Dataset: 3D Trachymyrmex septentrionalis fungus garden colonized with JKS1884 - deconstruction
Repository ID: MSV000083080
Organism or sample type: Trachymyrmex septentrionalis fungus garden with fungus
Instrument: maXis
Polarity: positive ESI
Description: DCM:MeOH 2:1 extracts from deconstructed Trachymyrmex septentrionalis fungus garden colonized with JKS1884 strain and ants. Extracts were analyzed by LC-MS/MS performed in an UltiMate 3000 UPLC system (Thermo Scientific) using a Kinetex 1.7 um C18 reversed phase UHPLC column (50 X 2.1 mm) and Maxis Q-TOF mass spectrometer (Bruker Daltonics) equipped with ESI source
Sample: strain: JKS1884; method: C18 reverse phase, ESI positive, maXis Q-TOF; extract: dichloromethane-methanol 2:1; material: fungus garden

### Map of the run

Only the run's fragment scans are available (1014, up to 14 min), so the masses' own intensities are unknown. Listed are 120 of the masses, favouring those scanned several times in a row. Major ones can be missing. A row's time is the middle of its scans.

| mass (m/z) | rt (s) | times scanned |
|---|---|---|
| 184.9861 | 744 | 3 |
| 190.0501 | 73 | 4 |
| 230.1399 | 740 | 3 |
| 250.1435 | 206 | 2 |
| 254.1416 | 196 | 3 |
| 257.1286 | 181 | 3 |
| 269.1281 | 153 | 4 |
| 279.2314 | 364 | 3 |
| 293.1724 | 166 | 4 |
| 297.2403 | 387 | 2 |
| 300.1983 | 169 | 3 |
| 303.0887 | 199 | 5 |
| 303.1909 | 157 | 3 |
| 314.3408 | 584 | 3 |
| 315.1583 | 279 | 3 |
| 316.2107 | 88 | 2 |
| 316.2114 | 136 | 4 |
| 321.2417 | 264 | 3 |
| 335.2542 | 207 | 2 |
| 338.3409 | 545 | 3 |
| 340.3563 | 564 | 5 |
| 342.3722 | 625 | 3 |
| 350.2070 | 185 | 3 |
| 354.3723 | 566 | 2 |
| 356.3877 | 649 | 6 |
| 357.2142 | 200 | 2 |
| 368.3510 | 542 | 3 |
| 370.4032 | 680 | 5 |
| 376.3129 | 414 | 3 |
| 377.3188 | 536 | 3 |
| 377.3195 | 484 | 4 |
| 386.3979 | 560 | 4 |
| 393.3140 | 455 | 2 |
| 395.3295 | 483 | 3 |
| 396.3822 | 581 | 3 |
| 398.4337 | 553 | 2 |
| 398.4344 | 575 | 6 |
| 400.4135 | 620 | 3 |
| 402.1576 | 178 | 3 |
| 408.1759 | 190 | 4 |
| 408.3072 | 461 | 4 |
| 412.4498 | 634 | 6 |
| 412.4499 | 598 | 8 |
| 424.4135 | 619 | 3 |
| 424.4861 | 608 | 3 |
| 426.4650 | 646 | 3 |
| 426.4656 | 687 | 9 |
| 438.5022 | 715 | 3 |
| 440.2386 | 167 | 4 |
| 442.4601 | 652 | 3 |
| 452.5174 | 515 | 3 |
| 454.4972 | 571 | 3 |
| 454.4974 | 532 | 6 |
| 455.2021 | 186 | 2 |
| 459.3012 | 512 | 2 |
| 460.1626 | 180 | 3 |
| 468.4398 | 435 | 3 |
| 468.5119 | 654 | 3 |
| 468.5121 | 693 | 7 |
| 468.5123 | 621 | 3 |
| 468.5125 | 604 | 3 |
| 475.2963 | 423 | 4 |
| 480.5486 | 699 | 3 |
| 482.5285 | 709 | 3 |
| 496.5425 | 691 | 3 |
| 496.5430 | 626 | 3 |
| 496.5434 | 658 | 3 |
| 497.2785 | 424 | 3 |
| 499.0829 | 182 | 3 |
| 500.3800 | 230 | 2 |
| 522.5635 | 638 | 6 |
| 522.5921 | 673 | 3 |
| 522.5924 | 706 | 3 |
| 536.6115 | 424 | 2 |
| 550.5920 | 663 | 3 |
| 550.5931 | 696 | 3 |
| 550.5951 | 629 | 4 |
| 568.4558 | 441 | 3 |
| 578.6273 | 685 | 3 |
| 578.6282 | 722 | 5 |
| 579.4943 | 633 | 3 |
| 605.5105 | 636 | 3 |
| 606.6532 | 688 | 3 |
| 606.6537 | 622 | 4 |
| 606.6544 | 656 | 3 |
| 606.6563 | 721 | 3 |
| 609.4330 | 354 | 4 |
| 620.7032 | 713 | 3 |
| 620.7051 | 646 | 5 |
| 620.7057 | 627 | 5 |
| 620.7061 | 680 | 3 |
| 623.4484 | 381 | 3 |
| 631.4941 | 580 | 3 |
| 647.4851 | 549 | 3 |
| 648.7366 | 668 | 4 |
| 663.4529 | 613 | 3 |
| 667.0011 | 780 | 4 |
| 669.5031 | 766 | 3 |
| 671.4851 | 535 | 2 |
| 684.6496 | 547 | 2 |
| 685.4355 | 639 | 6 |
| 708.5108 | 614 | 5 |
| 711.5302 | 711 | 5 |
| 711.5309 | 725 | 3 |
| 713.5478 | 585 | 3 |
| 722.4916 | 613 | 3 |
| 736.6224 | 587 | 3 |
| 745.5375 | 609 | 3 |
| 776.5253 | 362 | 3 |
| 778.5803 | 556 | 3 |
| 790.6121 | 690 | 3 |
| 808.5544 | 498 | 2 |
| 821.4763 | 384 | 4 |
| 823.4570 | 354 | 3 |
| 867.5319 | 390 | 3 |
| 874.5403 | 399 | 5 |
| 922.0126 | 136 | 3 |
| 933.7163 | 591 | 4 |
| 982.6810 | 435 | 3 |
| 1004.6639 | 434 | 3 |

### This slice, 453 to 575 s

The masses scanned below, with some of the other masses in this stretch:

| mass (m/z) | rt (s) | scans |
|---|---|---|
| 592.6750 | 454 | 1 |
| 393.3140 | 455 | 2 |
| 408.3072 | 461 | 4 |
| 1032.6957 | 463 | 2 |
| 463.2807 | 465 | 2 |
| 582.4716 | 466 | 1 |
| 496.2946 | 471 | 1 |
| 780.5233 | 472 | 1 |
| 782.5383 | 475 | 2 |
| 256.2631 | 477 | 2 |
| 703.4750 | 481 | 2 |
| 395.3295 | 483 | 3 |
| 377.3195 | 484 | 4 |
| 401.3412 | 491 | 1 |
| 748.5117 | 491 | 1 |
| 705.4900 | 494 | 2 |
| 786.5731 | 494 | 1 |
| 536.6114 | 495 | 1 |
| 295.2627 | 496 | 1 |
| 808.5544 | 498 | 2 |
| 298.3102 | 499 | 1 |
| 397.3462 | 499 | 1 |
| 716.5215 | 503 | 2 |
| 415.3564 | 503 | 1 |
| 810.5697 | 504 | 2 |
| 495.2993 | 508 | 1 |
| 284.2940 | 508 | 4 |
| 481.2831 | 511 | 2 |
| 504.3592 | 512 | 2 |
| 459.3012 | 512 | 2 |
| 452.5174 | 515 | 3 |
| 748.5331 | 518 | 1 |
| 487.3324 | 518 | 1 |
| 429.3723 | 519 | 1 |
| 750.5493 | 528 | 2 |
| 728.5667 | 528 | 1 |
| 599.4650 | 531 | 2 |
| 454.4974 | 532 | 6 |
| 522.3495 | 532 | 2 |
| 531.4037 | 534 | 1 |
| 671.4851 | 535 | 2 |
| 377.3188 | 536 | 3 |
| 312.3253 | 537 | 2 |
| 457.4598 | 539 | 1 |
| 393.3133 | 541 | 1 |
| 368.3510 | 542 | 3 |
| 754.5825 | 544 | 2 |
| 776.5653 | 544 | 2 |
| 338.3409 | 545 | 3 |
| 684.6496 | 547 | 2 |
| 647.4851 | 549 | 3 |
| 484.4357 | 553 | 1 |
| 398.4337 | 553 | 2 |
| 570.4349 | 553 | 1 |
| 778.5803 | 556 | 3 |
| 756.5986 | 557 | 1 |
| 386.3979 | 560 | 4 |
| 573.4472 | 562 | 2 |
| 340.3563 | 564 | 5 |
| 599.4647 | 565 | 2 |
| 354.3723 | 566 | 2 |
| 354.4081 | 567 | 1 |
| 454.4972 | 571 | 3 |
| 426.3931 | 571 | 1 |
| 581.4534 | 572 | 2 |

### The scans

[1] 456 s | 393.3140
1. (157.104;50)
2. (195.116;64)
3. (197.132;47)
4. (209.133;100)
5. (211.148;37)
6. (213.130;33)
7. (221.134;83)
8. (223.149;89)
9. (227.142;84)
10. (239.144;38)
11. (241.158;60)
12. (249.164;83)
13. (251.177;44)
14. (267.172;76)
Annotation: Tentative composition C28H41O+.
Fragment ions: 249.164 C19H21+; 241.158 C17H21O+; 239.144 C17H19O+; 227.142 C16H19O+; 223.149 C17H19+; 221.134 C17H17+; 211.148 C16H19+; 209.133 C16H17+; 197.132 C15H17+; 195.116 C15H15+

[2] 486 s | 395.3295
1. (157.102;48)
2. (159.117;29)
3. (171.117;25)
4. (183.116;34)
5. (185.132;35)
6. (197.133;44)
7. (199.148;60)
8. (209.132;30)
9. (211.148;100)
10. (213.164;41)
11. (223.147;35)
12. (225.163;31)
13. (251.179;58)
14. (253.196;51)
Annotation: Ion formula C28H43O+; adduct and structure open. Class: Steroids and steroid derivatives.
Ranked candidates: 0.18 Cerevisterol, CC(C)C(C)C=CC(C)C1CCC2C3=CC(O)C4(O)CC(O)CCC4(C)C3CCC21C as [M+H-2H2O]+; 0.14 ergosta-5,7,22,24(28)-tetraen-3beta-ol, C=C(C=CC(C)C1CCC2C3=CC=C4CC(O)CCC4(C)C3CCC21C)C(C)C as [M+H]+; 0.06 2beta,3beta,12alpha-trihydroxyergosta-7,22-diene, CC(C)C(C)C=CC(C)C1CCC2C3=CCC4CC(O)C(O)CC4(C)C3CC(O)C21C as [M+H-2H2O]+; 0.62 not listed
Fragment ions: 253.196 C19H25+; 251.179 C19H23+; 225.163 C17H21+; 223.147 C17H19+; 213.164 C16H21+; 211.148 C16H19+; 209.132 C16H17+; 199.148 C15H19+; 197.133 C15H17+; 185.132 C14H17+; 183.116 C14H15+; 171.117 C13H15+; 159.117 C12H15+; 157.102 C12H13+

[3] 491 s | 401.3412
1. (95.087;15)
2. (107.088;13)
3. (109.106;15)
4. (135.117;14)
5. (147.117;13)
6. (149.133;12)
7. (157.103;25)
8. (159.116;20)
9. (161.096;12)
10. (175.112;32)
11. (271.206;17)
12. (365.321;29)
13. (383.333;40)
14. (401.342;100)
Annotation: Ion formula C27H45O2+; adduct and structure open. Class: Steroids and steroid derivatives.
Ranked candidates for C27H44O2 [M+H]+: 0.25 7-Oxocholesterol, CC(C)CCCC(C)C1CCC2C3C(=O)C=C4CC(O)CCC4(C)C3CCC12C; 0.23 alfacalcidol, C=C1C(=CC=C2CCCC3(C)C2CCC3C(C)CCCC(C)C)CC(O)CC1O; 0.08 cholesta-5,7-dien-3beta,24S-diol, CC(C)C(O)CCC(C)C1CCC2C3=CC=C4CC(O)CCC4(C)C3CCC21C; 0.07 CC(C)CCCC(C)C1CCC2C3CC=C4CC(O)CC(=O)C4(C)C3CCC12C; 0.37 not listed
Fragment ions: 401.342 precursor; 383.333 C27H43O+ (H2O lost); 365.321 C27H41+ (2 H2O lost); 271.206 C19H27O+; 175.112 C12H15O+; 161.096 C11H13O+; 149.133 C11H17+; 147.117 C11H15+; 135.117 C10H15+; 95.087 C7H11+

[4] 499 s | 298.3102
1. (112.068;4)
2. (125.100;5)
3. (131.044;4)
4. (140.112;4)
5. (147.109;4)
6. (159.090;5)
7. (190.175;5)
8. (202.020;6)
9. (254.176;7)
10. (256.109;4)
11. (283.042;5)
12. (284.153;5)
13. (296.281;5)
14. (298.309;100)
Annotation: Tentative composition C19H40NO+.

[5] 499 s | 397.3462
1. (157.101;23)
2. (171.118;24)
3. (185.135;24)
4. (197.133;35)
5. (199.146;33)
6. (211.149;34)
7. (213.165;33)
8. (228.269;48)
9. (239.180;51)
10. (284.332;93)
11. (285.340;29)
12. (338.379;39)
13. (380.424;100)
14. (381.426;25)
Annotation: Ion formula C28H45O+; adduct and structure open. This scan alone may not settle the call.

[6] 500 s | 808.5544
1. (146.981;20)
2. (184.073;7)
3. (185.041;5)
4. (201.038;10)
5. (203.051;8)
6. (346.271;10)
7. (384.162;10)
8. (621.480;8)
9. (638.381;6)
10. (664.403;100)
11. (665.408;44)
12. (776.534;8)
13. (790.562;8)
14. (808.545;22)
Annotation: Tentatively the lipid HexCer 37:3;O5 (C43H79NO11, [M+Na]+). This scan alone may not settle the call.
Fragment ions: 776.534 C42H75NNaO10+ (CH4O lost); 664.403 C34H59NNaO10+; 346.271 C20H37NNaO2+; 201.038 C6H10NaO6+; 146.981 C3HNO6+•

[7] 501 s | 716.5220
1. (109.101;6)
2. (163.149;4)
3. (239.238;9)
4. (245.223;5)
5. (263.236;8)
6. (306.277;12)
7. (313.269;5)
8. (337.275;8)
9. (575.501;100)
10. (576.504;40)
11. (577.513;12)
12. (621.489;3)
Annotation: Lipid: PE 34:2 (C39H74NO8P, [M+H]+). Sum composition; the individual chains are not resolved.
Fragment ions: 575.501 C37H67O4+; 337.275 C21H37O3+; 239.238 C16H31O+; 163.149 C12H19+; 109.101 C8H13+

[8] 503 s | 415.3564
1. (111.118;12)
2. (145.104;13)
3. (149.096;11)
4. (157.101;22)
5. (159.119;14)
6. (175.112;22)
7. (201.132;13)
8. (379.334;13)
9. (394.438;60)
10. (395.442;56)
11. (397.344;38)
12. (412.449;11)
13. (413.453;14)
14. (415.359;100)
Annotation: C28H47O2+; most likely C28H46O2 as [M+H]+. No structure assigned.

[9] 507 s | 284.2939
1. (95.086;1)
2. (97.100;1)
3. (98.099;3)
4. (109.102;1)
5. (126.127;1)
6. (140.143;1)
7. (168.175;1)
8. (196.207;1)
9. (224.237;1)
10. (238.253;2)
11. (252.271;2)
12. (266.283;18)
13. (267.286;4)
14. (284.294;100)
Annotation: C18H38NO+; most likely C18H37NO as [M+H]+. No structure assigned.
Ranked candidates for C18H37NO [M+H]+: 0.32 N-octadecylidenehydroxylamine, CCCCCCCCCCCCCCCCCC=NO; 0.13 N-octadecan-2-ylidenehydroxylamine, CCCCCCCCCCCCCCCCC(C)=NO; 0.55 not listed
Fragment ions: 284.294 precursor; 266.283 C18H36N+ (H2O lost); 238.253 C16H32N+ (C2H6O lost); 224.237 C15H30N+ (C3H8O lost); 196.207 C13H26N+ (C5H12O lost); 168.175 C11H22N+; 140.143 C9H18N+; 126.127 C8H16N+; 97.100 C7H13+; 95.086 C7H11+

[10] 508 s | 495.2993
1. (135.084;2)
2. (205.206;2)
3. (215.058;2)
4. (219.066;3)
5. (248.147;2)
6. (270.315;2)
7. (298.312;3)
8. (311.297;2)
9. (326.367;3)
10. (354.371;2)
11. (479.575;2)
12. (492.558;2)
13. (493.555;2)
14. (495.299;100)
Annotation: Ion formula C29H45NaO3P+; adduct and structure open. Another ion of the same compound would help confirm this.

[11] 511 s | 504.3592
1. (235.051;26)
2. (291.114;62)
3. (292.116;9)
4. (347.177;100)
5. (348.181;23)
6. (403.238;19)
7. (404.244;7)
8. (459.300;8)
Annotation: Tentatively bis(2,4-ditert-butylphenyl) ethyl phosphite, CCOP(Oc1ccc(C(C)(C)C)cc1C(C)(C)C)Oc1ccc(C(C)(C)C)cc1C(C)(C)C (C30H47O3P, [M+NH4]+). This scan alone may not settle the call.
Ranked candidates for C30H47O3P [M+NH4]+: 0.58 bis(2,4-ditert-butylphenyl) ethyl phosphite, CCOP(Oc1ccc(C(C)(C)C)cc1C(C)(C)C)Oc1ccc(C(C)(C)C)cc1C(C)(C)C; 0.42 not listed
Fragment ions: 347.177 C20H28O3P+; 291.114 C16H20O3P+; 235.051 C12H12O3P+

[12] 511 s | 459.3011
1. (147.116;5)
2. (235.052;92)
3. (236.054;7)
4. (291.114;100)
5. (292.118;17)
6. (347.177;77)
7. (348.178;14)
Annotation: C28H44O3P+; most likely C28H43O3P as [M+H]+. No structure assigned. Class: Benzene and substituted derivatives.
Ranked candidates for C28H43O3P [M+H]+: 0.49 bis(2,4-ditert-butylphenyl) hydrogen phosphite, CC(C)(C)c1ccc(OP(O)Oc2ccc(C(C)(C)C)cc2C(C)(C)C)c(C(C)(C)C)c1; 0.03 bis(3,5-ditert-butylphenyl) hydrogen phosphite, CC(C)(C)c1cc(OP(O)Oc2cc(C(C)(C)C)cc(C(C)(C)C)c2)cc(C(C)(C)C)c1; 0.03 bis(3,4-ditert-butylphenyl) hydrogen phosphite, CC(C)(C)c1ccc(OP(O)Oc2ccc(C(C)(C)C)c(C(C)(C)C)c2)cc1C(C)(C)C; 0.45 not listed
Fragment ions: 347.177 C20H28O3P+; 291.114 C16H20O3P+; 235.052 C12H12O3P+; 147.116 C11H15+

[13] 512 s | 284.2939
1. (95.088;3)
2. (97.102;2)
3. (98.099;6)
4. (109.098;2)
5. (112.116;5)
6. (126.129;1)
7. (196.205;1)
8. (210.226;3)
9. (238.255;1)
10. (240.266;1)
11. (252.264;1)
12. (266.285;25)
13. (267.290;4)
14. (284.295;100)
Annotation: Tentative composition C18H38NO+. This scan alone may not settle the call.
Fragment ions: 284.295 precursor; 266.285 C18H36N+ (H2O lost); 97.102 C7H13+

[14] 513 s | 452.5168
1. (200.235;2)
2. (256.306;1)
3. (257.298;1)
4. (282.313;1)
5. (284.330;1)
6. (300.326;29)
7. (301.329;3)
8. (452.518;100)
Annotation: Tentative composition C31H66N+. This scan alone may not settle the call.

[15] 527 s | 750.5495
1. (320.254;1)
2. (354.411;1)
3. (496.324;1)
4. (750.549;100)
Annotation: C41H77NNaO9+; most likely C41H77NO9 as [M+Na]+. No structure assigned. Class: Sphingolipids. This scan alone may not settle the call.
Fragment ions: 750.549 precursor; 496.324 C25H47NNaO7+; 354.411 C24H52N+

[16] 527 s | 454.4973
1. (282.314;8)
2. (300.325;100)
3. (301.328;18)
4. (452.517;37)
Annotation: Tentative composition C30H64NO+.
Fragment ions: 300.325 C19H42NO+

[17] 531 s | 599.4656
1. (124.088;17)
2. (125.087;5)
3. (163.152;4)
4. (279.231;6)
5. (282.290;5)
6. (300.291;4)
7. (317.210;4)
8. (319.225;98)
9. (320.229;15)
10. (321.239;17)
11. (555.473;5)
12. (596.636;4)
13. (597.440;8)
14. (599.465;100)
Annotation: Tentative composition C36H64NaO5+. This scan alone may not settle the call.
Fragment ions: 599.465 precursor; 555.473 C35H64NaO3+ (CO2 lost); 321.239 C18H34NaO3+; 319.225 C18H32NaO3+; 317.210 C18H30NaO3+

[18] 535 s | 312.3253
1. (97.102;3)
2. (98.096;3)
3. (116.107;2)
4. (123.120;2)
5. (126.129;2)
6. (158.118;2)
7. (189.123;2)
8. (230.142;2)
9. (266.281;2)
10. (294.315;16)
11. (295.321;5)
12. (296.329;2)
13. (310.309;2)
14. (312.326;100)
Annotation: C20H42NO+; most likely C20H41NO as [M+H]+. No structure assigned.
Fragment ions: 312.326 precursor; 294.315 C20H40N+ (H2O lost); 126.129 C8H16N+; 116.107 C6H14NO+; 98.096 C6H12N+

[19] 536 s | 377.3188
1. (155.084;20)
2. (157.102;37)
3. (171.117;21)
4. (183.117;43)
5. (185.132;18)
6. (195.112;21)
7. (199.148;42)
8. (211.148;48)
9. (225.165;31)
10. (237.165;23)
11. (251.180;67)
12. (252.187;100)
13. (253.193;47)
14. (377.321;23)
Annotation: Tentative composition C28H41+.
Ranked candidates: 0.08 CC(C)C(C)C=CC(C)C1CC=C2C3=C(CCC21C)C1(C)CCC(O)CC1=CC3 as [M+H-H2O]+; 0.07 CC(C)C(C)C=CC(C)C1CCC2C3=CC=C4C=CCCC4(C)C3=CCC21C as [M+H]+; 0.85 not listed
Fragment ions: 377.321 precursor; 252.187 C19H24+•; 251.180 C19H23+; 237.165 C18H21+; 225.165 C17H21+; 211.148 C16H19+; 199.148 C15H19+; 185.132 C14H17+; 183.117 C14H15+; 171.117 C13H15+; 157.102 C12H13+

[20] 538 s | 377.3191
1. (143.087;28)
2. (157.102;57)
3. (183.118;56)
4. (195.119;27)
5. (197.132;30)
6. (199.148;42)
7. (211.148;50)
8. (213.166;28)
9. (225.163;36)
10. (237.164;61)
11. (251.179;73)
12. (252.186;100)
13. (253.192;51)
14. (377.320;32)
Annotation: Tentative composition C28H41+.
Ranked candidates: 0.08 CC(C)C(C)C=CC(C)C1CC=C2C3=C(CCC21C)C1(C)CCC(O)CC1=CC3 as [M+H-H2O]+; 0.07 CC(C)C(C)C=CC(C)C1CCC2C3=CC=C4C=CCCC4(C)C3=CCC21C as [M+H]+; 0.85 not listed
Fragment ions: 377.320 precursor; 251.179 C19H23+; 237.164 C18H21+; 211.148 C16H19+; 199.148 C15H19+; 197.132 C15H17+; 183.118 C14H15+; 157.102 C12H13+; 143.087 C11H11+

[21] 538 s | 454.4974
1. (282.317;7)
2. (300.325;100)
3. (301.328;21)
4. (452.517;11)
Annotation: Tentative composition C30H64NO+.
Fragment ions: 300.325 C19H42NO+; 282.317 C19H40N+

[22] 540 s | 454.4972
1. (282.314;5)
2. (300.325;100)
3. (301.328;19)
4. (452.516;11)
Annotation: Tentative composition C30H64NO+.
Fragment ions: 300.325 C19H42NO+

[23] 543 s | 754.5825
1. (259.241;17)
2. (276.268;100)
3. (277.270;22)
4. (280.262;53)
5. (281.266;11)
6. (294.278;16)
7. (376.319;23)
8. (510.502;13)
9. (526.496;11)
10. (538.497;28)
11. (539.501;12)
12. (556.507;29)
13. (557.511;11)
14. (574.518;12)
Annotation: C43H80NO9+; most likely C43H79NO9 as [M+H]+. No structure assigned.
Fragment ions: 510.502 C36H64N+; 294.278 C19H36NO+; 276.268 C19H34N+; 259.241 C19H31+

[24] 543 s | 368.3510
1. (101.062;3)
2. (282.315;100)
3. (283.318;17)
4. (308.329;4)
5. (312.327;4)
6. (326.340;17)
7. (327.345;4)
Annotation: Ion formula C23H46NO2+; adduct and structure open.
Fragment ions: 312.327 C20H42NO+ (C3H4O lost); 282.315 C19H40N+ (C4H6O2 lost)

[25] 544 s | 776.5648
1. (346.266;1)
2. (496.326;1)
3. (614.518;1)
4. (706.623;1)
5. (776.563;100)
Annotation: Comes out with scan 23, and the two masses fit one molecule, C43H79NO9, as [M+H]+ there and [M+Na]+ here. Likely the lipid HexCer 37:3;O3 (C43H79NO9, [M+Na]+).
Fragment ions: 776.563 precursor; 614.518 C39H68NO4+; 346.266 C26H34+•

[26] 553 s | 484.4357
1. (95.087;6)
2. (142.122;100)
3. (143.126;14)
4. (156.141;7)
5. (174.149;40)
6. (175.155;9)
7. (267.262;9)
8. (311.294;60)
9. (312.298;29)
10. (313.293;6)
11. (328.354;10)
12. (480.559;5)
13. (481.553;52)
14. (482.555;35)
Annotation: Ion formula C29H58NO4+; adduct and structure open. Class: Fatty Acyls.
Fragment ions: 311.294 C20H39O2+; 174.149 C9H20NO2+; 142.122 C8H16NO+

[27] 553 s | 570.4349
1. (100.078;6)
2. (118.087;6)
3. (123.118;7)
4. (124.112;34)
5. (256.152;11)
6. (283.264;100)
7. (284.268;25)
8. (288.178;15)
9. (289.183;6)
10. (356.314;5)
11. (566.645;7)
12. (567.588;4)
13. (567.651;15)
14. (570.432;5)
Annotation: Small ions: 124.112 C8H14N+, 123.118 C9H15+, 118.087 C5H12NO2+. No confident formula. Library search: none.

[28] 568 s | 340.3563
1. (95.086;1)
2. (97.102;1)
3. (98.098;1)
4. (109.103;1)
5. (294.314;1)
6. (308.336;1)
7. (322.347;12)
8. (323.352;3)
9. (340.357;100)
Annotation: C22H46NO+; most likely C22H45NO as [M+H]+. No structure assigned.
Ranked candidates for C22H45NO [M+H]+: 0.28 2-[[(Z)-icos-11-enyl]amino]ethanol, CCCCCCCCC=CCCCCCCCCCCNCCO; 0.06 3-(nonadec-1-enylamino)propan-1-ol, CCCCCCCCCCCCCCCCCC=CNCCCO; 0.03 CCCCCCCCCCCCCCCCC1CCC(O)C(C)N1 (in silico); 0.63 not listed
Fragment ions: 340.357 precursor; 322.347 C22H44N+ (H2O lost); 97.102 C7H13+; 95.086 C7H11+

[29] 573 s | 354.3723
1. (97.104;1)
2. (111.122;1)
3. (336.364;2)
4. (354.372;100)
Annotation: Ion formula C23H48NO+; adduct and structure open.
Ranked candidates for C23H47NO [M+H]+: 0.15 1-(dimethylamino)henicos-12-en-2-ol, CCCCCCCCC=CCCCCCCCCCC(O)CN(C)C; 0.85 not listed
Fragment ions: 354.372 precursor; 336.364 C23H46N+ (H2O lost)

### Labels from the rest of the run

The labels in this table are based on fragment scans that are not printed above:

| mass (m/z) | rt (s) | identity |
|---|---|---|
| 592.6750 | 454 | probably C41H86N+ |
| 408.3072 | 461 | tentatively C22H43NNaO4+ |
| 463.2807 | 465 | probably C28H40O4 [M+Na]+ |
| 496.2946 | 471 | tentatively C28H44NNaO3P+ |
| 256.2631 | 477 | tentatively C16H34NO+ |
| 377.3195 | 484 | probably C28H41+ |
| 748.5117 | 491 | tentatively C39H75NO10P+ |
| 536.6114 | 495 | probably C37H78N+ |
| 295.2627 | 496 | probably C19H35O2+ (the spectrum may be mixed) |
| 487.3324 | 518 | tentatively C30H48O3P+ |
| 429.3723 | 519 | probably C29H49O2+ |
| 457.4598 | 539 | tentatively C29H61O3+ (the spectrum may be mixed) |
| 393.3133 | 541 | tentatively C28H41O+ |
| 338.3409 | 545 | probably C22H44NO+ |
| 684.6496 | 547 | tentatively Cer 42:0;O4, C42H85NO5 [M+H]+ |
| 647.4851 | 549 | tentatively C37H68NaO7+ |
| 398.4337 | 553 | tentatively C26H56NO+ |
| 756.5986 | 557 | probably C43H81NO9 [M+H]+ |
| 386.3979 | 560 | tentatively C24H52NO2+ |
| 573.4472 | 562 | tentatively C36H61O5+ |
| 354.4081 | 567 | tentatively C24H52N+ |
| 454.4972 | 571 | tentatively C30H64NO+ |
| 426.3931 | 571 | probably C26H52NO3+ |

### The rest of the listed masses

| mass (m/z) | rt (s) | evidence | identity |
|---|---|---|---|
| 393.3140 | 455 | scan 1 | tentatively C28H41O+ |
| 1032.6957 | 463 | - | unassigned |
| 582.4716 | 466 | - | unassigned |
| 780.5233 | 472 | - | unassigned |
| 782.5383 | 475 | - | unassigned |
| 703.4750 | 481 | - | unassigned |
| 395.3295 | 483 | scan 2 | C28H43O+ |
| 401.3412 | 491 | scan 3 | C27H45O2+ |
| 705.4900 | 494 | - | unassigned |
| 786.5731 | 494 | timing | probably [M+H]+ of the molecule that gives 808.5544 (tentatively HexCer 37:3;O5) |
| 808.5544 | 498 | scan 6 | tentatively HexCer 37:3;O5, C43H79NO11 [M+Na]+ |
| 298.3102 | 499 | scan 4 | tentatively C19H40NO+ |
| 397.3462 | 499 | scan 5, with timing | probably [M+H-H2O]+ of the molecule that gives 415.3564 (C28H46O2) |
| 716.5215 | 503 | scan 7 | PE 34:2, C39H74NO8P [M+H]+ |
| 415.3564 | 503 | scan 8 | probably C28H46O2 [M+H]+ |
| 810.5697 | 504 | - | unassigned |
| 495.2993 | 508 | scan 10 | probably C29H45NaO3P+ |
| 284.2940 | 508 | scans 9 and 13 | probably C18H37NO [M+H]+ |
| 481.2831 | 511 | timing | probably [M+Na]+ of the molecule that gives 459.3012 (C28H43O3P) |
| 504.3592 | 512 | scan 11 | tentatively bis(2,4-ditert-butylphenyl) ethyl phosphite, C30H47O3P [M+NH4]+, usually a lab contaminant |
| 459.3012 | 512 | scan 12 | probably C28H43O3P [M+H]+ |
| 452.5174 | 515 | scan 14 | tentatively C31H66N+ |
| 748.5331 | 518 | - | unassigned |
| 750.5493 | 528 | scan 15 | probably C41H77NO9 [M+Na]+ |
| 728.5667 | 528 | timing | probably [M+H]+ of the molecule that gives 750.5493 (C41H77NO9) |
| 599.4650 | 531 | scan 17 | tentatively C36H64NaO5+ |
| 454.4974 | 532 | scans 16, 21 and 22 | tentatively C30H64NO+ |
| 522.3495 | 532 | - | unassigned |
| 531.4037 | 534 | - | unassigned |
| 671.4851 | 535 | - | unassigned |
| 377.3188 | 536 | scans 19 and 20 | tentatively C28H41+ |
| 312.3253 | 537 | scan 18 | probably C20H41NO [M+H]+ |
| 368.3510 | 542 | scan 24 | C23H46NO2+ |
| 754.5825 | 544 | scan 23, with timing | probably [M+H]+ of the molecule that gives 776.5653 (likely HexCer 37:3;O3) |
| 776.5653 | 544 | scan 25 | likely HexCer 37:3;O3, C43H79NO9 [M+Na]+ |
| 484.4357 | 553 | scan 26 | C29H58NO4+ |
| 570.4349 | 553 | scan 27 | unassigned |
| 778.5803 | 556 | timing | probably [M+Na]+ of the molecule that gives 756.5986 (C43H81NO9) |
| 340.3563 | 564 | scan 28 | probably C22H45NO [M+H]+ |
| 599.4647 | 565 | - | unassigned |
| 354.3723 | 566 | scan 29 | C23H48NO+ |
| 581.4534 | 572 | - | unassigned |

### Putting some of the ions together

- At 498 s, 2 masses probably come from one molecule, tentatively HexCer 37:3;O5 (C43H79NO11): 808.5544 [M+Na]+ and 786.5731 [M+H]+.
- At 503 s, 2 masses probably come from one molecule, C28H46O2: 415.3564 [M+H]+ and 397.3462 [M+H-H2O]+.
- At 512 s, 2 masses probably come from one molecule, C28H43O3P: 459.3012 [M+H]+ and 481.2831 [M+Na]+.
- At 528 s, 2 masses probably come from one molecule, C41H77NO9: 750.5493 [M+Na]+ and 728.5667 [M+H]+.
- At 544 s, 2 masses probably come from one molecule, likely HexCer 37:3;O3 (C43H79NO9): 776.5653 [M+Na]+ and 754.5825 [M+H]+.
- At 557 s, 2 masses probably come from one molecule, C43H81NO9: 756.5986 [M+H]+ and 778.5803 [M+Na]+.